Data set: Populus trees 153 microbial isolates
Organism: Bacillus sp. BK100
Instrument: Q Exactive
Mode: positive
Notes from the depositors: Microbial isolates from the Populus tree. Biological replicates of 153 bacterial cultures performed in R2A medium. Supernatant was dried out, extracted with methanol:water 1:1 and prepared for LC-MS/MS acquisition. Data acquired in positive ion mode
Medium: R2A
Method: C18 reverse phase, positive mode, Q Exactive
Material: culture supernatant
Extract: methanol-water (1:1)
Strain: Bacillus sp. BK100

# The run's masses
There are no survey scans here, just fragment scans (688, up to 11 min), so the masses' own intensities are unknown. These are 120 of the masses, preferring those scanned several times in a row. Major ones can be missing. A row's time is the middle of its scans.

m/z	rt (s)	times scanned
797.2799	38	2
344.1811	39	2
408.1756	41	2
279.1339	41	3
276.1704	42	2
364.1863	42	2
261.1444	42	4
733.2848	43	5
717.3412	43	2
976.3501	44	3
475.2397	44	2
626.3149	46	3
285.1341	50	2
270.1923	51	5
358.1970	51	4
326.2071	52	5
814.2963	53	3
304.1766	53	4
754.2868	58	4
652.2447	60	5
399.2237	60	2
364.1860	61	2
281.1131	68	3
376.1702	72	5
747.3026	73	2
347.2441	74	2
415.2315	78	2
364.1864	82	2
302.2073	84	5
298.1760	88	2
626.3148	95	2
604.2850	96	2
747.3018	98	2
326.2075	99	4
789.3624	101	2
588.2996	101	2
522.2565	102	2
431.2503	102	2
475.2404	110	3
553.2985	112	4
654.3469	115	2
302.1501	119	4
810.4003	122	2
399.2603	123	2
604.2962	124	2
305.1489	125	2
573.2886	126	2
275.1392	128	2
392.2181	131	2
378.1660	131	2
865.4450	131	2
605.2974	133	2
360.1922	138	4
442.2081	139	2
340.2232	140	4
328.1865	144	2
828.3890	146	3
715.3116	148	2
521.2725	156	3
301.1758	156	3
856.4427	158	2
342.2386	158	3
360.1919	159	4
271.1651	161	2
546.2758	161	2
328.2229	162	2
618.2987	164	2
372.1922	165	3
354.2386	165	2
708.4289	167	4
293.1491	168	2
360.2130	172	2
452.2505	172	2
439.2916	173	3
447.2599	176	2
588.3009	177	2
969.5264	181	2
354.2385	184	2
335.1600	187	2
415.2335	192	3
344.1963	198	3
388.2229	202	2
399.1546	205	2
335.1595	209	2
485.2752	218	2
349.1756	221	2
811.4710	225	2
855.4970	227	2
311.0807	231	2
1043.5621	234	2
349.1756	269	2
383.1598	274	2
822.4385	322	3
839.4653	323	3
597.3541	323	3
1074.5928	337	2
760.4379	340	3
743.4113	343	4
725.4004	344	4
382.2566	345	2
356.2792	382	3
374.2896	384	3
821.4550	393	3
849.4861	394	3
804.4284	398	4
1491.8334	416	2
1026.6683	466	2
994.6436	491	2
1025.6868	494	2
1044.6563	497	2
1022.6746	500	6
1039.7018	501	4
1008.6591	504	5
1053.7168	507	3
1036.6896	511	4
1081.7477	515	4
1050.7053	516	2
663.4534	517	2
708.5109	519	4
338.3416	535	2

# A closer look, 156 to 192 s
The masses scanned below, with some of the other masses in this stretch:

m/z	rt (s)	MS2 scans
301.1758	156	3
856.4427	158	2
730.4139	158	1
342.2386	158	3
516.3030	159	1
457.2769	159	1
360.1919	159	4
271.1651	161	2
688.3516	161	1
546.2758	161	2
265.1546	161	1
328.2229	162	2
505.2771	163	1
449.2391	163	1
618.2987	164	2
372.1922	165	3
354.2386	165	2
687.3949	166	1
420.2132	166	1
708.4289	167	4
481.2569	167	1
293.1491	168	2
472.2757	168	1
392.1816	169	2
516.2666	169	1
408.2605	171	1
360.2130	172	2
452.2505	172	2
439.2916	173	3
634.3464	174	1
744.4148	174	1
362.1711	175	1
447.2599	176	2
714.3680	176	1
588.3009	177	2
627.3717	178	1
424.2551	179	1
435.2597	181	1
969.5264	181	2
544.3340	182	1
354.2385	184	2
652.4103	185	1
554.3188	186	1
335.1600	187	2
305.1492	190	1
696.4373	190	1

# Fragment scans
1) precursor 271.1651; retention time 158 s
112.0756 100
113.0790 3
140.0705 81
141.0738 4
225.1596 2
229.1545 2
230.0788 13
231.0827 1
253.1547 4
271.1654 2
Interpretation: Ion C13H23N2O4+, likely [M+H]+ of C13H22N2O4; structure open. Confidence 0.97.
Peak assignments:
  271.1654 C13H23N2O4+ precursor
  140.0705 C7H10NO2+
  112.0756 C6H10NO+

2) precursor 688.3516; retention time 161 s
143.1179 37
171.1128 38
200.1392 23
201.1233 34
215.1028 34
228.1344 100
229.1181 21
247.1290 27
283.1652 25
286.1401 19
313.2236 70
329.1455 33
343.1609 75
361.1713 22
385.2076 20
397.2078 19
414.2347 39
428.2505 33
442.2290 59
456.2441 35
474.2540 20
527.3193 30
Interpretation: Tentative composition C29H50N7O12+. Confidence 0.63.
Peak assignments:
  313.2236 C15H29N4O3+
  286.1401 C12H20N3O5+
  283.1652 C14H23N2O4+
  247.1290 C10H19N2O5+
  229.1181 C10H17N2O4+
  228.1344 C10H18N3O3+
  215.1028 C9H15N2O4+
  201.1233 C9H17N2O3+
  200.1392 C9H18N3O2+
  171.1128 C8H15N2O2+
  143.1179 C7H15N2O+

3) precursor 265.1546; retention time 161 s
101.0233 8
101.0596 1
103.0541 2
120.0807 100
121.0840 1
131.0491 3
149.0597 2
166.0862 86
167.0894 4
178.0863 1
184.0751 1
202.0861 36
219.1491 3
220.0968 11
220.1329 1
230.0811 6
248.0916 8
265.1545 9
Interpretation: Ion C14H21N2O3+, likely [M+H]+ of C14H20N2O3; structure open. Confidence 0.98.
Chance of each structure for C14H20N2O3 [M+H]+:
  0.14 Valylphenylalanine, CC(C)C(N)C(=O)NC(Cc1ccccc1)C(=O)O
  0.04 2-(5-aminopentanoylamino)-3-phenylpropanoic acid, NCCCCC(=O)NC(Cc1ccccc1)C(=O)O
  0.82 not listed
Peak assignments:
  265.1545 C14H21N2O3+ precursor
  220.0968 C12H14NO3+
  202.0861 C12H12NO2+
  166.0862 C9H12NO2+
  120.0807 C8H10N+
  101.0233 C4H5O3+

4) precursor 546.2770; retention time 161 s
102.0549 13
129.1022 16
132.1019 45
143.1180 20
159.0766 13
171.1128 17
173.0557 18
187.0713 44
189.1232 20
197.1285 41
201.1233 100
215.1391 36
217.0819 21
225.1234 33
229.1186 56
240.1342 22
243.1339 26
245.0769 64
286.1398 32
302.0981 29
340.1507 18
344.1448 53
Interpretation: Ion C23H40N5O10+, likely [M+H]+ of C23H39N5O10; structure open. Confidence 0.99.
Peak assignments:
  344.1448 C14H22N3O7+
  340.1507 C15H22N3O6+
  302.0981 C11H16N3O7+
  286.1398 C12H20N3O5+
  245.0769 C9H13N2O6+
  243.1339 C11H19N2O4+
  240.1342 C11H18N3O3+
  229.1186 C10H17N2O4+
  225.1234 C11H17N2O3+
  217.0819 C8H13N2O5+
  215.1391 C10H19N2O3+
  201.1233 C9H17N2O3+
  197.1285 C10H17N2O2+
  189.1232 C8H17N2O3+
  187.0713 C7H11N2O4+
  173.0557 C6H9N2O4+
  171.1128 C8H15N2O2+
  159.0766 C6H11N2O3+
  143.1180 C7H15N2O+
  132.1019 C6H14NO2+
  129.1022 C6H13N2O+
  102.0549 C4H8NO2+

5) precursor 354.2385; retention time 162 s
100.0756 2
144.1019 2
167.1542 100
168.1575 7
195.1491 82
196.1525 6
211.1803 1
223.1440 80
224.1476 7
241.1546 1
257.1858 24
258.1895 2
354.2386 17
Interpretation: Ion C18H32N3O4+, likely [M+H]+ of C18H31N3O4; structure open. Confidence 0.92.
Peak assignments:
  354.2386 C18H32N3O4+ precursor
  257.1858 C13H25N2O3+
  223.1440 C12H19N2O2+
  195.1491 C11H19N2O+
  167.1542 C10H19N2+

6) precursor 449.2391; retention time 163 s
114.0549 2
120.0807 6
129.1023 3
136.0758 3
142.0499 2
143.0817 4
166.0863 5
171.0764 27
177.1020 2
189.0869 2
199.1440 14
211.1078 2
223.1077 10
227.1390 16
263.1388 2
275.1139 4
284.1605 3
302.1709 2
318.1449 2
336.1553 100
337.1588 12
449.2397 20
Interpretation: Ion C22H33N4O6+, likely [M+H]+ of C22H32N4O6; structure open. Confidence 0.99.
Peak assignments:
  449.2397 C22H33N4O6+ precursor
  336.1553 C16H22N3O5+
  227.1390 C11H19N2O3+
  223.1077 C11H15N2O3+
  199.1440 C10H19N2O2+
  171.0764 C7H11N2O3+
  166.0863 C9H12NO2+
  120.0807 C8H10N+

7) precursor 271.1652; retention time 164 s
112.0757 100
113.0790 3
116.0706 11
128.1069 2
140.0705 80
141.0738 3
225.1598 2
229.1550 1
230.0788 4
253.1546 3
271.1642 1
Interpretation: Ion C13H23N2O4+, likely [M+H]+ of C13H22N2O4; structure open. Confidence 0.98.
Peak assignments:
  271.1642 C13H23N2O4+ precursor
  140.0705 C7H10NO2+
  116.0706 C5H10NO2+
  112.0757 C6H10NO+

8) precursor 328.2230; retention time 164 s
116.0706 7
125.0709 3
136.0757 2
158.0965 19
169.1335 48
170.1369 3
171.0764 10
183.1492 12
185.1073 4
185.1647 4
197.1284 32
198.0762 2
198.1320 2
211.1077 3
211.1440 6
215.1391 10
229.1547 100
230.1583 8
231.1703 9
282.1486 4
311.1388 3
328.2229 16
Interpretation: Ion C16H30N3O4+, likely [M+H]+ of C16H29N3O4; structure open. Confidence 1.00.
Peak assignments:
  328.2229 C16H30N3O4+ precursor
  231.1703 C11H23N2O3+
  229.1547 C11H21N2O3+
  215.1391 C10H19N2O3+
  211.1440 C11H19N2O2+
  197.1284 C10H17N2O2+
  183.1492 C10H19N2O+
  171.0764 C7H11N2O3+
  169.1335 C9H17N2O+
  158.0965 C11H12N+
  116.0706 C5H10NO2+

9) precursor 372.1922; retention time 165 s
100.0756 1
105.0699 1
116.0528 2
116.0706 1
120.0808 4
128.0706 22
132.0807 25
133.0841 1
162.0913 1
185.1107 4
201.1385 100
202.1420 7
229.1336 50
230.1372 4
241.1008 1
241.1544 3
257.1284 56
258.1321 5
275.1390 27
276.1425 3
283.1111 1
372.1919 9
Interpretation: Ion C20H26N3O4+, likely [M+H]+ of C20H25N3O4; structure open. Confidence 0.98.
Peak assignments:
  372.1919 C20H26N3O4+ precursor
  275.1390 C15H19N2O3+
  257.1284 C15H17N2O2+
  229.1336 C14H17N2O+
  201.1385 C13H17N2+
  132.0807 C9H10N+
  128.0706 C6H10NO2+

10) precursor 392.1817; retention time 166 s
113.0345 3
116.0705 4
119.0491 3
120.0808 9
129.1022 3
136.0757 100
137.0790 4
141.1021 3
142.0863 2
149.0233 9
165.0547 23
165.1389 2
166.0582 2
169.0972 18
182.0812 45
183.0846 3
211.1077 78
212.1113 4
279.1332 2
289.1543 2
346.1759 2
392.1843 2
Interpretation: Ion C19H26N3O6+, likely [M+H]+ of C19H25N3O6; structure open. Confidence 0.79.
Peak assignments:
  392.1843 C19H26N3O6+ precursor
  211.1077 C10H15N2O3+
  182.0812 C9H12NO3+
  169.0972 C8H13N2O2+
  165.0547 C9H9O3+
  149.0233 C8H5O3+
  136.0757 C8H10NO+
  120.0808 C8H10N+
  116.0705 C5H10NO2+

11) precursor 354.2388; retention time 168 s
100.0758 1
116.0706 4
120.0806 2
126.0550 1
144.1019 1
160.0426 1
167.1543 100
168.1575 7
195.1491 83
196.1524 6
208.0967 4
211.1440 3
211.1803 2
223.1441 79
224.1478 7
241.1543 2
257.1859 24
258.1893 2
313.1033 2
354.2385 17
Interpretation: Ion C18H32N3O4+, likely [M+H]+ of C18H31N3O4; structure open. Confidence 0.92.
Peak assignments:
  354.2385 C18H32N3O4+ precursor
  257.1859 C13H25N2O3+
  223.1441 C12H19N2O2+
  208.0967 C11H14NO3+
  195.1491 C11H19N2O+
  167.1543 C10H19N2+

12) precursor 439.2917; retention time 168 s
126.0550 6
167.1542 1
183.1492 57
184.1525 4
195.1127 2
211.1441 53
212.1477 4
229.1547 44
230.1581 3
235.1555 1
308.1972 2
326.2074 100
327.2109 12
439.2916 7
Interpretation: Ion C22H39N4O5+, likely [M+H]+ of C22H38N4O5; structure open. Confidence 1.00.
Chance of each structure for C22H38N4O5 [M+H]+:
  0.09 CC(C)CC(N)C(=O)N1CCCC1C(=O)N1CCCC1C(=O)NC(CC(C)C)C(=O)O
  0.07 CCC(C)C(N)C(=O)N1CCCC1C(=O)N1CCCC1C(=O)NC(CC(C)C)C(=O)O (in silico)
  0.04 CCC(C)C(NC(=O)C1CCCN1C(=O)C1CCCN1C(=O)C(N)CC(C)C)C(=O)O (in silico)
  0.04 CCC(C)C(N)C(=O)N1CCCC1C(=O)N1CCCC1C(=O)NC(C(=O)O)C(C)CC (in silico)
  0.76 not listed
Peak assignments:
  439.2916 C22H39N4O5+ precursor
  326.2074 C16H28N3O4+
  229.1547 C11H21N2O3+
  211.1441 C11H19N2O2+
  183.1492 C10H19N2O+
  126.0550 C6H8NO2+

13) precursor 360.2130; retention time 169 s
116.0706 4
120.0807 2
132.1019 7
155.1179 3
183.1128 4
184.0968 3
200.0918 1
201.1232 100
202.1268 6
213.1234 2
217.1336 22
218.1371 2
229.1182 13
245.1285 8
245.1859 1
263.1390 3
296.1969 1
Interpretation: Ion C16H30N3O6+, likely [M+H]+ of C16H29N3O6; structure open. Confidence 0.99.
Peak assignments:
  245.1285 C14H17N2O2+
  229.1182 C10H17N2O4+
  217.1336 C13H17N2O+
  201.1232 C9H17N2O3+
  132.1019 C6H14NO2+

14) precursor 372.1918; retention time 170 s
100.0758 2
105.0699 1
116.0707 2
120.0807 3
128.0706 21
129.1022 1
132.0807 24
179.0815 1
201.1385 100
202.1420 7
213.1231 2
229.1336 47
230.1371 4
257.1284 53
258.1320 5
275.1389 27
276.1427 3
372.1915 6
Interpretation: Ion C20H26N3O4+, likely [M+H]+ of C20H25N3O4; structure open. Confidence 0.98.
Peak assignments:
  372.1915 C20H26N3O4+ precursor
  275.1389 C15H19N2O3+
  257.1284 C15H17N2O2+
  229.1336 C14H17N2O+
  201.1385 C13H17N2+
  132.0807 C9H10N+
  128.0706 C6H10NO2+

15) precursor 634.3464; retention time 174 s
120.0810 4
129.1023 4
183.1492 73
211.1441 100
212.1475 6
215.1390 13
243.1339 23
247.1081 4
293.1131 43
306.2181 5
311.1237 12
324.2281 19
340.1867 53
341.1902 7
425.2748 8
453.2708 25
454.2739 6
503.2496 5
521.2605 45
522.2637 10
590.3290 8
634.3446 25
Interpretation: Ion C31H48N5O9+, likely [M+H]+ of C31H47N5O9; structure open. Confidence 0.95.
Peak assignments:
  634.3446 C31H48N5O9+ precursor
  521.2605 C25H37N4O8+
  503.2496 C25H35N4O7+
  453.2708 C22H37N4O6+
  340.1867 C16H26N3O5+
  324.2281 C17H30N3O3+
  311.1237 C14H19N2O6+
  306.2181 C17H28N3O2+
  293.1131 C14H17N2O5+
  247.1081 C13H15N2O3+
  243.1339 C11H19N2O4+
  215.1390 C10H19N2O3+
  211.1441 C11H19N2O2+
  183.1492 C10H19N2O+
  129.1023 C6H13N2O+

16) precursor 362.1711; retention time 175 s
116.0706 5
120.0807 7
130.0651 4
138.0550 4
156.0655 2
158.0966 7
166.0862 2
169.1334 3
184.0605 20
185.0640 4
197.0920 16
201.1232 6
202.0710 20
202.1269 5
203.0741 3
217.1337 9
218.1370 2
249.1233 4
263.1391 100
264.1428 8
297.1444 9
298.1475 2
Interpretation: Ion C18H24N3O5+, likely [M+H]+ of C18H23N3O5; structure open. Confidence 0.97.
Peak assignments:
  297.1444 C14H21N2O5+
  263.1391 C14H19N2O3+
  249.1233 C13H17N2O3+
  217.1337 C13H17N2O+
  202.0710 C8H12NO5+
  201.1232 C9H17N2O3+
  197.0920 C9H13N2O3+
  184.0605 C8H10NO4+
  158.0966 C11H12N+
  138.0550 C7H8NO2+
  120.0807 C8H10N+
  116.0706 C5H10NO2+

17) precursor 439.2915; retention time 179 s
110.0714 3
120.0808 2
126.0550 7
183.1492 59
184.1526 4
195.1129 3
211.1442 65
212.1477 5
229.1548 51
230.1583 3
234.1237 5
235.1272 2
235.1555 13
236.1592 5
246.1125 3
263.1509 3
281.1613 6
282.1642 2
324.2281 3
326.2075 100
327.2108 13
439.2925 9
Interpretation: Ion C22H39N4O5+, likely [M+H]+ of C22H38N4O5; structure open. Confidence 0.99. Class: Polypeptides.
Chance of each structure for C22H38N4O5 [M+H]+:
  0.09 CC(C)CC(N)C(=O)N1CCCC1C(=O)N1CCCC1C(=O)NC(CC(C)C)C(=O)O
  0.07 CCC(C)C(N)C(=O)N1CCCC1C(=O)N1CCCC1C(=O)NC(CC(C)C)C(=O)O (in silico)
  0.04 CCC(C)C(NC(=O)C1CCCN1C(=O)C1CCCN1C(=O)C(N)CC(C)C)C(=O)O (in silico)
  0.04 CCC(C)C(N)C(=O)N1CCCC1C(=O)N1CCCC1C(=O)NC(C(=O)O)C(C)CC (in silico)
  0.76 not listed
Peak assignments:
  439.2925 C22H39N4O5+ precursor
  326.2075 C16H28N3O4+
  281.1613 C13H21N4O3+
  235.1555 C12H19N4O+
  234.1237 C12H16N3O2+
  229.1548 C11H21N2O3+
  211.1442 C11H19N2O2+
  183.1492 C10H19N2O+
  126.0550 C6H8NO2+

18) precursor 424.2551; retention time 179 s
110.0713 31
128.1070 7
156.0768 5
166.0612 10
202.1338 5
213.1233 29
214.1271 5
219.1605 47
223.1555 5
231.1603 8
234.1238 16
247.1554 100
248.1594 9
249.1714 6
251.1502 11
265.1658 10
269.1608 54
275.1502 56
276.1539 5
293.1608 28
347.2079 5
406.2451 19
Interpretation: Ion C20H34N5O5+, likely [M+H]+ of C20H33N5O5; structure open. Confidence 0.95.
Peak assignments:
  406.2451 C20H32N5O4+
  347.2079 C18H27N4O3+
  293.1608 C14H21N4O3+
  275.1502 C14H19N4O2+
  269.1608 C12H21N4O3+
  265.1658 C13H21N4O2+
  251.1502 C12H19N4O2+
  249.1714 C13H21N4O+
  247.1554 C13H19N4O+
  234.1238 C12H16N3O2+
  231.1603 C13H19N4+
  223.1555 C11H19N4O+
  219.1605 C12H19N4+
  213.1233 C10H17N2O3+
  202.1338 C12H16N3+
  166.0612 C7H8N3O2+
  156.0768 C6H10N3O2+
  128.1070 C7H14NO+
  110.0713 C5H8N3+

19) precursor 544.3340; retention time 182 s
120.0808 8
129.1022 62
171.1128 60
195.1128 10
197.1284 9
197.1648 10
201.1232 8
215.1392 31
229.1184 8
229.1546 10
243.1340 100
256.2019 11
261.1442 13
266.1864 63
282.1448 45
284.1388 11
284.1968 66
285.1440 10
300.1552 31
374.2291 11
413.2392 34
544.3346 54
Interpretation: Ion C25H46N5O8+, likely [M+H]+ of C25H45N5O8; structure open. Confidence 0.97.
Peak assignments:
  544.3346 C25H46N5O8+ precursor
  413.2392 C19H33N4O6+
  374.2291 C17H32N3O6+
  300.1552 C13H22N3O5+
  285.1440 C13H21N2O5+
  284.1968 C14H26N3O3+
  284.1388 C16H18N3O2+
  282.1448 C13H20N3O4+
  266.1864 C14H24N3O2+
  261.1442 C11H21N2O5+
  256.2019 C13H26N3O2+
  243.1340 C11H19N2O4+
  229.1546 C11H21N2O3+
  229.1184 C10H17N2O4+
  215.1392 C10H19N2O3+
  201.1232 C9H17N2O3+
  197.1648 C11H21N2O+
  197.1284 C10H17N2O2+
  195.1128 C10H15N2O2+
  171.1128 C8H15N2O2+
  129.1022 C6H13N2O+
  120.0808 C8H10N+

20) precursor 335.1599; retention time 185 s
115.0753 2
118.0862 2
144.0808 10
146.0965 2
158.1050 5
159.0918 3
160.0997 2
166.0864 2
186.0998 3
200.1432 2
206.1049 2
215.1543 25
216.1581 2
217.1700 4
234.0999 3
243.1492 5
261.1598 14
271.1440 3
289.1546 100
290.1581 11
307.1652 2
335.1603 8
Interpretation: Ion C17H23N2O5+, likely [M+H]+ of C17H22N2O5; structure open. Confidence 0.93.
Peak assignments:
  335.1603 C17H23N2O5+ precursor
  289.1546 C16H21N2O3+
  261.1598 C15H21N2O2+
  243.1492 C15H19N2O+
  217.1700 C14H21N2+
  215.1543 C14H19N2+
  144.0808 C10H10N+

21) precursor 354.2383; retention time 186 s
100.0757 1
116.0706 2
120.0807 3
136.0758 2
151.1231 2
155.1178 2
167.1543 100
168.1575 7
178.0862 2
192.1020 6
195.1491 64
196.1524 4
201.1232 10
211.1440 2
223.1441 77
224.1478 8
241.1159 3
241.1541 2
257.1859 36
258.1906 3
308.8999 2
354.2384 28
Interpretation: Ion C18H32N3O4+, likely [M+H]+ of C18H31N3O4; structure open. Confidence 0.92. Class: Carboxylic acids and derivatives.
Peak assignments:
  354.2384 C18H32N3O4+ precursor
  257.1859 C13H25N2O3+
  223.1441 C12H19N2O2+
  201.1232 C9H17N2O3+
  195.1491 C11H19N2O+
  192.1020 C11H14NO2+
  167.1543 C10H19N2+

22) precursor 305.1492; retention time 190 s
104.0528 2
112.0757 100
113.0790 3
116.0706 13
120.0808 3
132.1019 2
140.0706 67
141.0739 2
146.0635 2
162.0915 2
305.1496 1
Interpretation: Ion C16H21N2O4+, likely [M+H]+ of C16H20N2O4; structure open. Confidence 0.97. Class: Carboxylic acids and derivatives.
Chance of each structure for C16H20N2O4 [M+H]+:
  0.28 CC(=O)N1CCCC1C(=O)NC(Cc1ccccc1)C(=O)O
  0.06 CC(=O)NC(Cc1ccccc1)C(=O)N1CCCC1C(=O)O
  0.66 not listed
Peak assignments:
  305.1496 C16H21N2O4+ precursor
  140.0706 C7H10NO2+
  116.0706 C5H10NO2+
  112.0757 C6H10NO+

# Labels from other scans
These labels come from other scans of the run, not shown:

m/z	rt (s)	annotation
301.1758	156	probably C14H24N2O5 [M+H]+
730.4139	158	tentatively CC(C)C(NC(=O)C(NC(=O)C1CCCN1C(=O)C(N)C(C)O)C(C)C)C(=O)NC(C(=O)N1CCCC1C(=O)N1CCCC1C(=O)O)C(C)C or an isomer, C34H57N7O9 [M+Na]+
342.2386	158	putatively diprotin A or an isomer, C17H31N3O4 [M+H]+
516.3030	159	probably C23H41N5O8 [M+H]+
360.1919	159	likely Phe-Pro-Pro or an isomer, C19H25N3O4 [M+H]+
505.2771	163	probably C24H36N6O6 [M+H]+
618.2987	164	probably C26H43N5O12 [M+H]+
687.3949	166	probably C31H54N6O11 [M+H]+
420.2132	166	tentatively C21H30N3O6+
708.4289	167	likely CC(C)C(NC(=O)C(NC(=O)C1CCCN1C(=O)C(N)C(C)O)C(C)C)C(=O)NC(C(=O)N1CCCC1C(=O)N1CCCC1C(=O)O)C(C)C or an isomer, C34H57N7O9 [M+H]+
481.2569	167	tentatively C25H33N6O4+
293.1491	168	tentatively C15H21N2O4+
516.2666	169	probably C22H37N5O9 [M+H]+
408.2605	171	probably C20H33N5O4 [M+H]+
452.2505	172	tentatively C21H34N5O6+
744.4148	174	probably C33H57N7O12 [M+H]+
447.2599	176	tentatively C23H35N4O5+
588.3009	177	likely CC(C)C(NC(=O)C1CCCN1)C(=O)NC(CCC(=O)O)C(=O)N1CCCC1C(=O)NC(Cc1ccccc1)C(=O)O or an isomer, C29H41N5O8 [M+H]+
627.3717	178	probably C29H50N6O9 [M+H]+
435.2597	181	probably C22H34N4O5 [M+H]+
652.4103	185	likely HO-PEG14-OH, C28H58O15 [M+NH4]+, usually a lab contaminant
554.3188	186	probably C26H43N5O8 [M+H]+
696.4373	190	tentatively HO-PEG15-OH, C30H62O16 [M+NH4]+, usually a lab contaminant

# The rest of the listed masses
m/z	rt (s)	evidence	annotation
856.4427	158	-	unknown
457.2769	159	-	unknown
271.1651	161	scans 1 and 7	probably C13H22N2O4 [M+H]+
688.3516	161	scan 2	tentatively C29H50N7O12+
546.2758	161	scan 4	probably C23H39N5O10 [M+H]+
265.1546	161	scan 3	probably C14H20N2O3 [M+H]+
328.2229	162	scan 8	probably C16H29N3O4 [M+H]+
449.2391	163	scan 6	probably C22H32N4O6 [M+H]+
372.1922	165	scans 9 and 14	probably C20H25N3O4 [M+H]+
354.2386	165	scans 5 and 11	probably C18H31N3O4 [M+H]+
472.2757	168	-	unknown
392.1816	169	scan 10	probably C19H25N3O6 [M+H]+
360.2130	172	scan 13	probably C16H29N3O6 [M+H]+
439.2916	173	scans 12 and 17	probably C22H38N4O5 [M+H]+
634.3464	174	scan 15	probably C31H47N5O9 [M+H]+
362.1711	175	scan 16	probably C18H23N3O5 [M+H]+
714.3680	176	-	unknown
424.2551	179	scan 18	probably C20H33N5O5 [M+H]+
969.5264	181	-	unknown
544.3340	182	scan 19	probably C25H45N5O8 [M+H]+
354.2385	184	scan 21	probably C18H31N3O4 [M+H]+
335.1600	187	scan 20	probably C17H22N2O5 [M+H]+
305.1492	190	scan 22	probably C16H20N2O4 [M+H]+